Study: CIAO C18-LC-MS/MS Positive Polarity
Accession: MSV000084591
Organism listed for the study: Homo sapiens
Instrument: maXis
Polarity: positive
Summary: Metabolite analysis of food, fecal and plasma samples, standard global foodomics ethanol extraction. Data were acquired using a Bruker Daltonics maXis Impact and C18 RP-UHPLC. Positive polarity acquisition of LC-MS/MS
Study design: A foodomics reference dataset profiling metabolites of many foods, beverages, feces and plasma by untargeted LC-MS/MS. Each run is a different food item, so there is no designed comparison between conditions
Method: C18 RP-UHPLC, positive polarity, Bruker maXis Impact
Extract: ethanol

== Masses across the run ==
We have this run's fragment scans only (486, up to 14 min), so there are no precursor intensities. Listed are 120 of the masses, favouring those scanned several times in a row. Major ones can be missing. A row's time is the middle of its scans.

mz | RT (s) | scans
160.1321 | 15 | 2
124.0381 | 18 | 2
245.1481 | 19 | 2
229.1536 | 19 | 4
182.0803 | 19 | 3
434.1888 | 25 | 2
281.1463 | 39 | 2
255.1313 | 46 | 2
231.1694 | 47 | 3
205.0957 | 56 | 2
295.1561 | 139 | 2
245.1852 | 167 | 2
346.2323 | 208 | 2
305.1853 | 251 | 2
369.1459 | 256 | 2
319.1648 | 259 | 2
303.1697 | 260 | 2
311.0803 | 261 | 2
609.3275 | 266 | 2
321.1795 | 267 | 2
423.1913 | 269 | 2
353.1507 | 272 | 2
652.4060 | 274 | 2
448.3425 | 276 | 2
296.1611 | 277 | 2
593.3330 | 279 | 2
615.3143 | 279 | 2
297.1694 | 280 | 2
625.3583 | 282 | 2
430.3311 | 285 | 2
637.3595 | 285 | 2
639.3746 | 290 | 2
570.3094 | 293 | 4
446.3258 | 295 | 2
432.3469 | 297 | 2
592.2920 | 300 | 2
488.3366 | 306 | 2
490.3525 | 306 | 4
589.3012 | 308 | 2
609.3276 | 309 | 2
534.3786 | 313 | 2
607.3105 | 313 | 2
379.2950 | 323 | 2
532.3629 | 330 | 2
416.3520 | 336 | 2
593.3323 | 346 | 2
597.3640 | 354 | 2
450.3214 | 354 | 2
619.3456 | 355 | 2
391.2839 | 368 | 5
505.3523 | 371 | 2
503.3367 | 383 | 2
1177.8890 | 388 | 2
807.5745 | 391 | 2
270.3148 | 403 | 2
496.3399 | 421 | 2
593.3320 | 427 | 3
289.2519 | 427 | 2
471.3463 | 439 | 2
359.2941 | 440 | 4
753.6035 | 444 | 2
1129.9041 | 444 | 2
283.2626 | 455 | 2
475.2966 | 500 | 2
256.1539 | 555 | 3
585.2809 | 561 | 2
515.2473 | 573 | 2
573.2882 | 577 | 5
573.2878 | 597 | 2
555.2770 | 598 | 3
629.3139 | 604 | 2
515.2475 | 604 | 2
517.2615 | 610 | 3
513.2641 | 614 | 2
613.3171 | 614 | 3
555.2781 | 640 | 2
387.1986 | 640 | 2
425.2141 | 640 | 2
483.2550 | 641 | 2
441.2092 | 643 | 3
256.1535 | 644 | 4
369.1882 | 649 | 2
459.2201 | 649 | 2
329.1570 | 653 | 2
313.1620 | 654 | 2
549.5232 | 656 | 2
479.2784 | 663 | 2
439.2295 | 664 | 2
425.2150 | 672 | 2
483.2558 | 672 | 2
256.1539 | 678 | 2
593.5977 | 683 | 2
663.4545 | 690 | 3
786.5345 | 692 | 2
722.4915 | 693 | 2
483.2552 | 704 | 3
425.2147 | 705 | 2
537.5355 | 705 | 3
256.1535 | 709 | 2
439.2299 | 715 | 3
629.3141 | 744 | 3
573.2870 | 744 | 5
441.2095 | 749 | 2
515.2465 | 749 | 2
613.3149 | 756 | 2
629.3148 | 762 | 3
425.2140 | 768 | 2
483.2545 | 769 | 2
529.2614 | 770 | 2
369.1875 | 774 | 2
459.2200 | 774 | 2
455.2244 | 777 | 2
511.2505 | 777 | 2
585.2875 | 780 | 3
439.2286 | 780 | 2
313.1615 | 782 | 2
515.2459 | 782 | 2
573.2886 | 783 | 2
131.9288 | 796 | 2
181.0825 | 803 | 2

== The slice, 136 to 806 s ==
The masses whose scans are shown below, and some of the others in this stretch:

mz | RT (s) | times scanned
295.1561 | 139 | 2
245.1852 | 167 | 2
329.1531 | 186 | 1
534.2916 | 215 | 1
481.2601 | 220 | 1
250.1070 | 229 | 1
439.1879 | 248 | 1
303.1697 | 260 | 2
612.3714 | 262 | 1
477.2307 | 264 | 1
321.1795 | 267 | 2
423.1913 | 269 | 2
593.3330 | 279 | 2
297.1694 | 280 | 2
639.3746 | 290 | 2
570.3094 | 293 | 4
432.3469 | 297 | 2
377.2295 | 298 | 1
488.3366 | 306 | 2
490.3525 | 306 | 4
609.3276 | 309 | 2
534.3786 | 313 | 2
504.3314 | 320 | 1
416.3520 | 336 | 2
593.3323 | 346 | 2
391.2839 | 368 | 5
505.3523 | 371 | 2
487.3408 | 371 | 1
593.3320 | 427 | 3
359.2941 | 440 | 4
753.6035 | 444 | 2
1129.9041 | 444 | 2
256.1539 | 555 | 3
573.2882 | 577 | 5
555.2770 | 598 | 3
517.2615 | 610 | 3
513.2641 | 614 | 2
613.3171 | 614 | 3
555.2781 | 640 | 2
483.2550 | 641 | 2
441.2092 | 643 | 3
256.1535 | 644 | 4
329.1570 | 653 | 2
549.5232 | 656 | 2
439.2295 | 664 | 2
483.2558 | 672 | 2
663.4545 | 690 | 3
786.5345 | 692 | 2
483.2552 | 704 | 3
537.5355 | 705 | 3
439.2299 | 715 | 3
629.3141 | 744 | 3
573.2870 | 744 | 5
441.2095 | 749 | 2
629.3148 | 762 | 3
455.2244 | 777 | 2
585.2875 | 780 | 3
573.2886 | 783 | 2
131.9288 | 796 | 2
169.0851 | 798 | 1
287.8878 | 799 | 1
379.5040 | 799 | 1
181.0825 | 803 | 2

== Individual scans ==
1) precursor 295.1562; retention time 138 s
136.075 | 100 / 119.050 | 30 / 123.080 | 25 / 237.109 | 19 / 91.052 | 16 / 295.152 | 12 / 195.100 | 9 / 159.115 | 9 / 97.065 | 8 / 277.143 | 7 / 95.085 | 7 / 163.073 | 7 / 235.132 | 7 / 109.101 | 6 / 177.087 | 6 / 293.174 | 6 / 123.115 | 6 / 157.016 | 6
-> Small ions: 136.075 C8H10NO+, 123.115 C9H15+, 97.065 C6H9O+, 95.085 C7H11+. Tentative formulas, best first: C16H24ClN2O+ 0.14; C17H19N4O+ 0.09.

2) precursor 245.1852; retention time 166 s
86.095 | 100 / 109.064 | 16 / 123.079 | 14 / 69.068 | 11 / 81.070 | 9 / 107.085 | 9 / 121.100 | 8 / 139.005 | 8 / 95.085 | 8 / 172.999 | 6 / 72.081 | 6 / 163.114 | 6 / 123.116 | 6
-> C12H25N2O3+; most likely C12H24N2O3 as [M+H]+. No structure assigned. Likely class: Carboxylic acids and derivatives.
Assigned peaks: 72.081 C4H10N+; 81.070 C6H9+; 86.095 C5H12N+; 95.085 C7H11+; 107.085 C8H11+; 109.064 C7H9O+; 121.100 C9H13+; 123.116 C9H15+

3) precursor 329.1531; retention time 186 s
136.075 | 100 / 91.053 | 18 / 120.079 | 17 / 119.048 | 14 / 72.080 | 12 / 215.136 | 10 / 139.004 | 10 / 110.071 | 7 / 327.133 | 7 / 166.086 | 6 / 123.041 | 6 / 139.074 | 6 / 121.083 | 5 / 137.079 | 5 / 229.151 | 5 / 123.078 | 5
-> Tentative composition C15H25N2O4S+.
Assigned peaks: 72.080 C4H10N+; 91.053 C7H7+; 119.048 C8H7O+; 136.075 C8H10NO+; 139.074 C8H11O2+; 166.086 C9H12NO2+

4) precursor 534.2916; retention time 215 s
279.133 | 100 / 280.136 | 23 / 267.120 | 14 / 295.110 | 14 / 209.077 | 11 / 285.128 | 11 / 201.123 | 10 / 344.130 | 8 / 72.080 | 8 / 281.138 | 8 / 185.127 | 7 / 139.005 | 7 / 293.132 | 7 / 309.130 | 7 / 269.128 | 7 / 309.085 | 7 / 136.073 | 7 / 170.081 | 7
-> Tentative composition C26H40N5O7+.
Assigned peaks: 72.080 C4H10N+; 185.127 C9H17N2O2+; 201.123 C9H17N2O3+; 279.133 C14H19N2O4+; 293.132 C11H21N2O7+

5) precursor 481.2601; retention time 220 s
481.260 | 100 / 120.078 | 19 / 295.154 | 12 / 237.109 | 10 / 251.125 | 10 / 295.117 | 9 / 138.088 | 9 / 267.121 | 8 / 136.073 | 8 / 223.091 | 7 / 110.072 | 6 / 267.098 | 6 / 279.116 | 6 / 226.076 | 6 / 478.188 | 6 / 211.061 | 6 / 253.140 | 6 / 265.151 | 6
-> Tentative composition C20H42NaO11+. Another ion of the same compound would help confirm this.

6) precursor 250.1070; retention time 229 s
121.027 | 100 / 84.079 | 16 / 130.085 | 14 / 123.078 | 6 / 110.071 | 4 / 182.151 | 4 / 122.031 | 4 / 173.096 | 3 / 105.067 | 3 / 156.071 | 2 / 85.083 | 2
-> Tentative formulas, best first: C13H16NO4+ 0.84. The first would be C13H15NO4 as [M+H]+. If C13H16NO4+: fragment formulas: 130.085 C6H12NO2+, 121.027 C7H5O2+, 84.079 C5H10N+.

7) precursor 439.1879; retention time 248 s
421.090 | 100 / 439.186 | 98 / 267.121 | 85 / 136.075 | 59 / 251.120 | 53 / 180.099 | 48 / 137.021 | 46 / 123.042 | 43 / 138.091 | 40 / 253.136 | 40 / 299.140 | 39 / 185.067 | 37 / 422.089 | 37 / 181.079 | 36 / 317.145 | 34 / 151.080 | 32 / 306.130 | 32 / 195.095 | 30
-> Small ions: 138.091 C8H12NO+, 136.075 C8H10NO+.

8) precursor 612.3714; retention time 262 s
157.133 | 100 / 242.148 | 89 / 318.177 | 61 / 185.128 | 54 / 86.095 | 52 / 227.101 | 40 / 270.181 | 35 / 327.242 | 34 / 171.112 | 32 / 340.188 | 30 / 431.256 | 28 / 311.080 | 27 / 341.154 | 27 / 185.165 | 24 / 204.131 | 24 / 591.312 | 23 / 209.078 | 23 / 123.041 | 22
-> Small ions: 171.112 C8H15N2O2+, 157.133 C8H17N2O+, 86.095 C5H12N+.

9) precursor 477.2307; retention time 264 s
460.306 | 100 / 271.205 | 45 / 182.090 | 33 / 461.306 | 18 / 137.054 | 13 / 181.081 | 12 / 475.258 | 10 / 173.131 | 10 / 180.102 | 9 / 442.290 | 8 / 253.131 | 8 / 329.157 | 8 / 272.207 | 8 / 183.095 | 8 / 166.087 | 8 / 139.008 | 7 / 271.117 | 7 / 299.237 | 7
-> Small ions: 173.131 C13H17+.

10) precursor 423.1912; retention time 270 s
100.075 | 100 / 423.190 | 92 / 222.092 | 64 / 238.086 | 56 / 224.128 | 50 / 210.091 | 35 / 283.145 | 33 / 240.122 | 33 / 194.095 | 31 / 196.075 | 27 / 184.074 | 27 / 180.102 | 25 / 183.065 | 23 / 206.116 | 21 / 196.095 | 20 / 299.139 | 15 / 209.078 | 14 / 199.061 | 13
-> [M+H]+ of C24H26N2O5; a weak lead is COc1cc(O)ccc1OCCNCC(O)COc1cccc2[nH]c3ccccc3c12 or something close to it. Likely class: Indoles and derivatives.
Candidates for C24H26N2O5 [M+H]+, with the chance of each: 42% COc1cc(O)ccc1OCCNCC(O)COc1cccc2[nH]c3ccccc3c12; 21% COc1ccc(O)cc1OCCNCC(O)COc1cccc2[nH]c3ccccc3c12; 4% COc1ccccc1OCCNCC(O)COc1ccc(O)c2[nH]c3ccccc3c12; 33% none of these
Assigned peaks: 100.075 C5H10NO+; 183.065 C9H11O4+; 194.095 C14H12N+; 196.075 C13H10NO+; 196.095 C10H14NO3+; 199.061 C12H9NO2+•; 206.116 C12H16NO2+; 210.091 C14H12NO+; 224.128 C12H18NO3+; 240.122 C12H18NO4+; 283.145 C22H19+; 423.190 precursor

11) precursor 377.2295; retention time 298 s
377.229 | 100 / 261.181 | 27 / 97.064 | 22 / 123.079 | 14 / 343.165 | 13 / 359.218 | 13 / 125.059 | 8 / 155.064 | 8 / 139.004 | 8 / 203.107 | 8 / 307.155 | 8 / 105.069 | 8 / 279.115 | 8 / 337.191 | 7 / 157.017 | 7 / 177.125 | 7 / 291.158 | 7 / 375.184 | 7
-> Tentative composition C20H34NaO5+.

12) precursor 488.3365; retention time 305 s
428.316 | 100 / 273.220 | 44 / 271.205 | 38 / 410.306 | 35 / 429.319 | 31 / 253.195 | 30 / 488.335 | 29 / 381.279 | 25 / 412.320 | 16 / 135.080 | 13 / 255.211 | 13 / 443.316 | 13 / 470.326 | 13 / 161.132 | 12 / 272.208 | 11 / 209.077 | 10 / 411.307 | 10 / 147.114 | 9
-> Composition C29H46NO5+; not identified further. A better scan would help confirm this.

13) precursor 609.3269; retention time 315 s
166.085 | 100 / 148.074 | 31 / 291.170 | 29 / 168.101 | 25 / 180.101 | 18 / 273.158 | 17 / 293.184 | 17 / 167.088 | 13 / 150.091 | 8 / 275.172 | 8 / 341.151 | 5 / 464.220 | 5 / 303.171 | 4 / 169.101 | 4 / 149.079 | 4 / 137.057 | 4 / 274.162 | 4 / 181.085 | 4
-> C33H45N4O7+; most likely C33H44N4O7 as [M+H]+. No structure assigned. Likely class: Tetrapyrroles and derivatives.
Candidates for C33H44N4O7 [M+H]+, with the chance of each: 10% CCC1=C(C)C(Cc2[nH]c(Cc3[nH]c(CC4NC(=O)C(C)=C4CCO)c(C)c3CCC(=O)O)c(CCC(=O)O)c2C)NC1=O; 90% none of these
Assigned peaks: 148.074 C9H10NO+; 166.085 C9H12NO2+; 168.101 C9H14NO2+; 169.101 C13H13+; 180.101 C10H14NO2+; 273.158 C16H21N2O2+; 275.172 C16H23N2O2+; 291.170 C19H21N3+•; 293.184 C16H25N2O3+; 303.171 C22H23O+; 341.151 C24H21O2+; 464.220 C31H30NO3+

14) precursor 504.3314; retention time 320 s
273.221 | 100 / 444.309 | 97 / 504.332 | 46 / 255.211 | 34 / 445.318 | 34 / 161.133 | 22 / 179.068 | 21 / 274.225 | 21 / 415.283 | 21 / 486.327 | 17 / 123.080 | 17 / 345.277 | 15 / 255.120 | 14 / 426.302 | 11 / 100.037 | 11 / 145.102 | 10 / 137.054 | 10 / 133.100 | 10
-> Losses from the precursor: C2H4O2 to 444.309. Small ions: 133.100 C10H13+.

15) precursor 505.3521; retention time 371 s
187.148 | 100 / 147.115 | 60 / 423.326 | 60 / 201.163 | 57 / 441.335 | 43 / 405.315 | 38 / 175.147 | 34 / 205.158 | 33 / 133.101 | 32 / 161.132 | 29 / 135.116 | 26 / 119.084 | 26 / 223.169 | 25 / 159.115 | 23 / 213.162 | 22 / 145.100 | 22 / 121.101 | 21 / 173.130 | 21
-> C30H49O6+; most likely C30H48O6 as [M+H]+. No structure assigned. Likely class: Prenol lipids.
Candidates for C30H48O6 [M+H]+, with the chance of each: 22% 1,2,3,19-Tetrahydroxyurs-12-en-28-oic acid, CC1CCC2(C(=O)O)CCC3(C)C(=CCC4C5(C)C(O)C(O)C(O)C(C)(C)C5CCC43C)C2C1(C)O; 21% Myrianthic acid, CC1CCC2(C(=O)O)CCC3(C)C(=CCC4C5(C)CC(O)C(O)C(C)(CO)C5CCC43C)C2C1(C)O; 4% Roxburic acid, CC1CCC2(C(=O)O)CCC3(C)C(=CCC4C5(C)CC(O)C(O)C(C)(C)C5CC(O)C43C)C2C1(C)O; 53% none of these
Assigned peaks: 119.084 C9H11+; 121.101 C9H13+; 133.101 C10H13+; 135.116 C10H15+; 145.100 C11H13+; 147.115 C11H15+; 159.115 C12H15+; 161.132 C12H17+; 175.147 C13H19+; 187.148 C14H19+; 201.163 C15H21+; 205.158 C14H21O+; 213.162 C16H21+; 441.335 C29H45O3+

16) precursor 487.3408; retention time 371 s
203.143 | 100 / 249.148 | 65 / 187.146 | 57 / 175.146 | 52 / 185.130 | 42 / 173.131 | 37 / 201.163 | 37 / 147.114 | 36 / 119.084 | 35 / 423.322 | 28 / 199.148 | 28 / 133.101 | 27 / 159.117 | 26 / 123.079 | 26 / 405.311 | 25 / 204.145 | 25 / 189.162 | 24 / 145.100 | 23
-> Composition C30H47O5+; not identified further.

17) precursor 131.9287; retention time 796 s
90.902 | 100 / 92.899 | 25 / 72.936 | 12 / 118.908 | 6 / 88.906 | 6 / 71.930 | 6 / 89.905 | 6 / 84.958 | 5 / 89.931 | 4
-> Reads as inorganic or metal-containing ion.

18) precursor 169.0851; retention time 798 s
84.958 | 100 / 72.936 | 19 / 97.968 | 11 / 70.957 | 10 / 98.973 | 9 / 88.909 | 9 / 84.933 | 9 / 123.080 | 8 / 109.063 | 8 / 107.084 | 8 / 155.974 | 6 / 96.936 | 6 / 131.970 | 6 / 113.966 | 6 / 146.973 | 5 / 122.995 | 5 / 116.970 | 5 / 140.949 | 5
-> Tentative composition C9H13O3+. A better scan would help confirm this. Some main peaks are unassigned, so the spectrum may be mixed.

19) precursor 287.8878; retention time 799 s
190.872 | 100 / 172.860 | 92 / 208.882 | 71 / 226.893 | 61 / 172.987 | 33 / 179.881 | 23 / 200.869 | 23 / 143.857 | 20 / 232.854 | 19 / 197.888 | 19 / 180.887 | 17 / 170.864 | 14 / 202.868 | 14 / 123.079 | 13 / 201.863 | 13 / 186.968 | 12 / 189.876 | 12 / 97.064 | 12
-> Reads as inorganic or metal-containing ion.

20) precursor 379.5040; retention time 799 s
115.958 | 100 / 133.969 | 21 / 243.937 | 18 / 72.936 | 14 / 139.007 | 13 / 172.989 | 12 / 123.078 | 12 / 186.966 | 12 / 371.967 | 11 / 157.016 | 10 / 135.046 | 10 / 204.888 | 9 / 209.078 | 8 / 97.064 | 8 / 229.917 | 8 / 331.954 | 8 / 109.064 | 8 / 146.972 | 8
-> Reads as inorganic or metal-containing ion.

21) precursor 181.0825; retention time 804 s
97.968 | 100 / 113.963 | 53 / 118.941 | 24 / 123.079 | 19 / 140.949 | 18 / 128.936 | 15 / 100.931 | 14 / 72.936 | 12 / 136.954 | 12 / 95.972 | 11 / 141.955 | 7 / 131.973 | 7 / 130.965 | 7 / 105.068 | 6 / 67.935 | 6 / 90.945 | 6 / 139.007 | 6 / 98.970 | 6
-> Reads as inorganic or metal-containing ion.

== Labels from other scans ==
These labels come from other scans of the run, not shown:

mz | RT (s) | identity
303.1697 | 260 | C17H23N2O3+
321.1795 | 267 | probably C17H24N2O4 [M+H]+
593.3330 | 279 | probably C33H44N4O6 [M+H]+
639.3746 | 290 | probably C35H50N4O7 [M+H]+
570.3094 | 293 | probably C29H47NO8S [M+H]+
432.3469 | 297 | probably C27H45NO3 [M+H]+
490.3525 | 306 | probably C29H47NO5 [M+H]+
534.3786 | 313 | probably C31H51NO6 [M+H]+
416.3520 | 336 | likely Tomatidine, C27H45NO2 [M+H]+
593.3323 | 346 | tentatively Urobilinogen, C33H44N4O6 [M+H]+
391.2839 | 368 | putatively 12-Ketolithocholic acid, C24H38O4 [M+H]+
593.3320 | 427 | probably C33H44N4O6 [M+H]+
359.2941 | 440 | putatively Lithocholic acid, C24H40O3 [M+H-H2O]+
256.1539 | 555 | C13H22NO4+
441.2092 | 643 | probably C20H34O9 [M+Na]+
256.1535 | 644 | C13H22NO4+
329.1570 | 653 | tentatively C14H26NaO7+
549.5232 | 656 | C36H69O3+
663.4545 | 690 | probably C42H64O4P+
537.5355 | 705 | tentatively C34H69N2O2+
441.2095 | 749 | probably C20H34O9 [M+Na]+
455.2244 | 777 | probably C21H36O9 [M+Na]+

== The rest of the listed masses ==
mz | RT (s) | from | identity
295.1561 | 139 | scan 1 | unlabelled
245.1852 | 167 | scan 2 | probably C12H24N2O3 [M+H]+
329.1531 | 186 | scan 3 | tentatively C15H25N2O4S+
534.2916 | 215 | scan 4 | tentatively C26H40N5O7+
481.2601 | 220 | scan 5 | tentatively C20H42NaO11+
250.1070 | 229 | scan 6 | unlabelled
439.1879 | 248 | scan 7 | unlabelled
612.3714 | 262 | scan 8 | unlabelled
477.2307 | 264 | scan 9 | unlabelled
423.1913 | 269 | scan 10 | tentatively COc1cc(O)ccc1OCCNCC(O)COc1cccc2[nH]c3ccccc3c12 or an isomer, C24H26N2O5 [M+H]+
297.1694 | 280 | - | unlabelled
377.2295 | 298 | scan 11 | tentatively C20H34NaO5+
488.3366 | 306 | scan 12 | probably C29H46NO5+
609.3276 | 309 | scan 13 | probably C33H44N4O7 [M+H]+
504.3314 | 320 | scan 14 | unlabelled
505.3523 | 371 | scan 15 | probably C30H48O6 [M+H]+
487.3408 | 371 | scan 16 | probably C30H47O5+
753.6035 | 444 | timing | probably [2M+H]+ of the molecule that gives 359.2941 (putatively Lithocholic acid)
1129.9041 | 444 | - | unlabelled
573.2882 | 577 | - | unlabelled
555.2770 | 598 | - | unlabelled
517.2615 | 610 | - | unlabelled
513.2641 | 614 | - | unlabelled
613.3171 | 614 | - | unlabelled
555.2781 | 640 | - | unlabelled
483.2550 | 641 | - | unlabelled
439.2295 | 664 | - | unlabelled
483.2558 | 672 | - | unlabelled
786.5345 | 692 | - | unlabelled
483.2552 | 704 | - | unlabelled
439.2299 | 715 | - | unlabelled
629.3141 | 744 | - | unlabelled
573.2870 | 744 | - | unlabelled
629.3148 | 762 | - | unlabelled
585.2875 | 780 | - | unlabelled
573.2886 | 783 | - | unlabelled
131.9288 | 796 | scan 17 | probably an inorganic or metal-containing ion
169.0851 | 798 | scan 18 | tentatively C9H13O3+ (the spectrum may be mixed)
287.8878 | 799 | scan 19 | probably an inorganic or metal-containing ion
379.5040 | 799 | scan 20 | probably an inorganic or metal-containing ion
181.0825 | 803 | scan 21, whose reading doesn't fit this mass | unlabelled

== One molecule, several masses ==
- At 440 s, 2 masses probably come from one molecule, putatively Lithocholic acid (C24H40O3): 359.2941 [M+H-H2O]+ and 753.6035 [2M+H]+.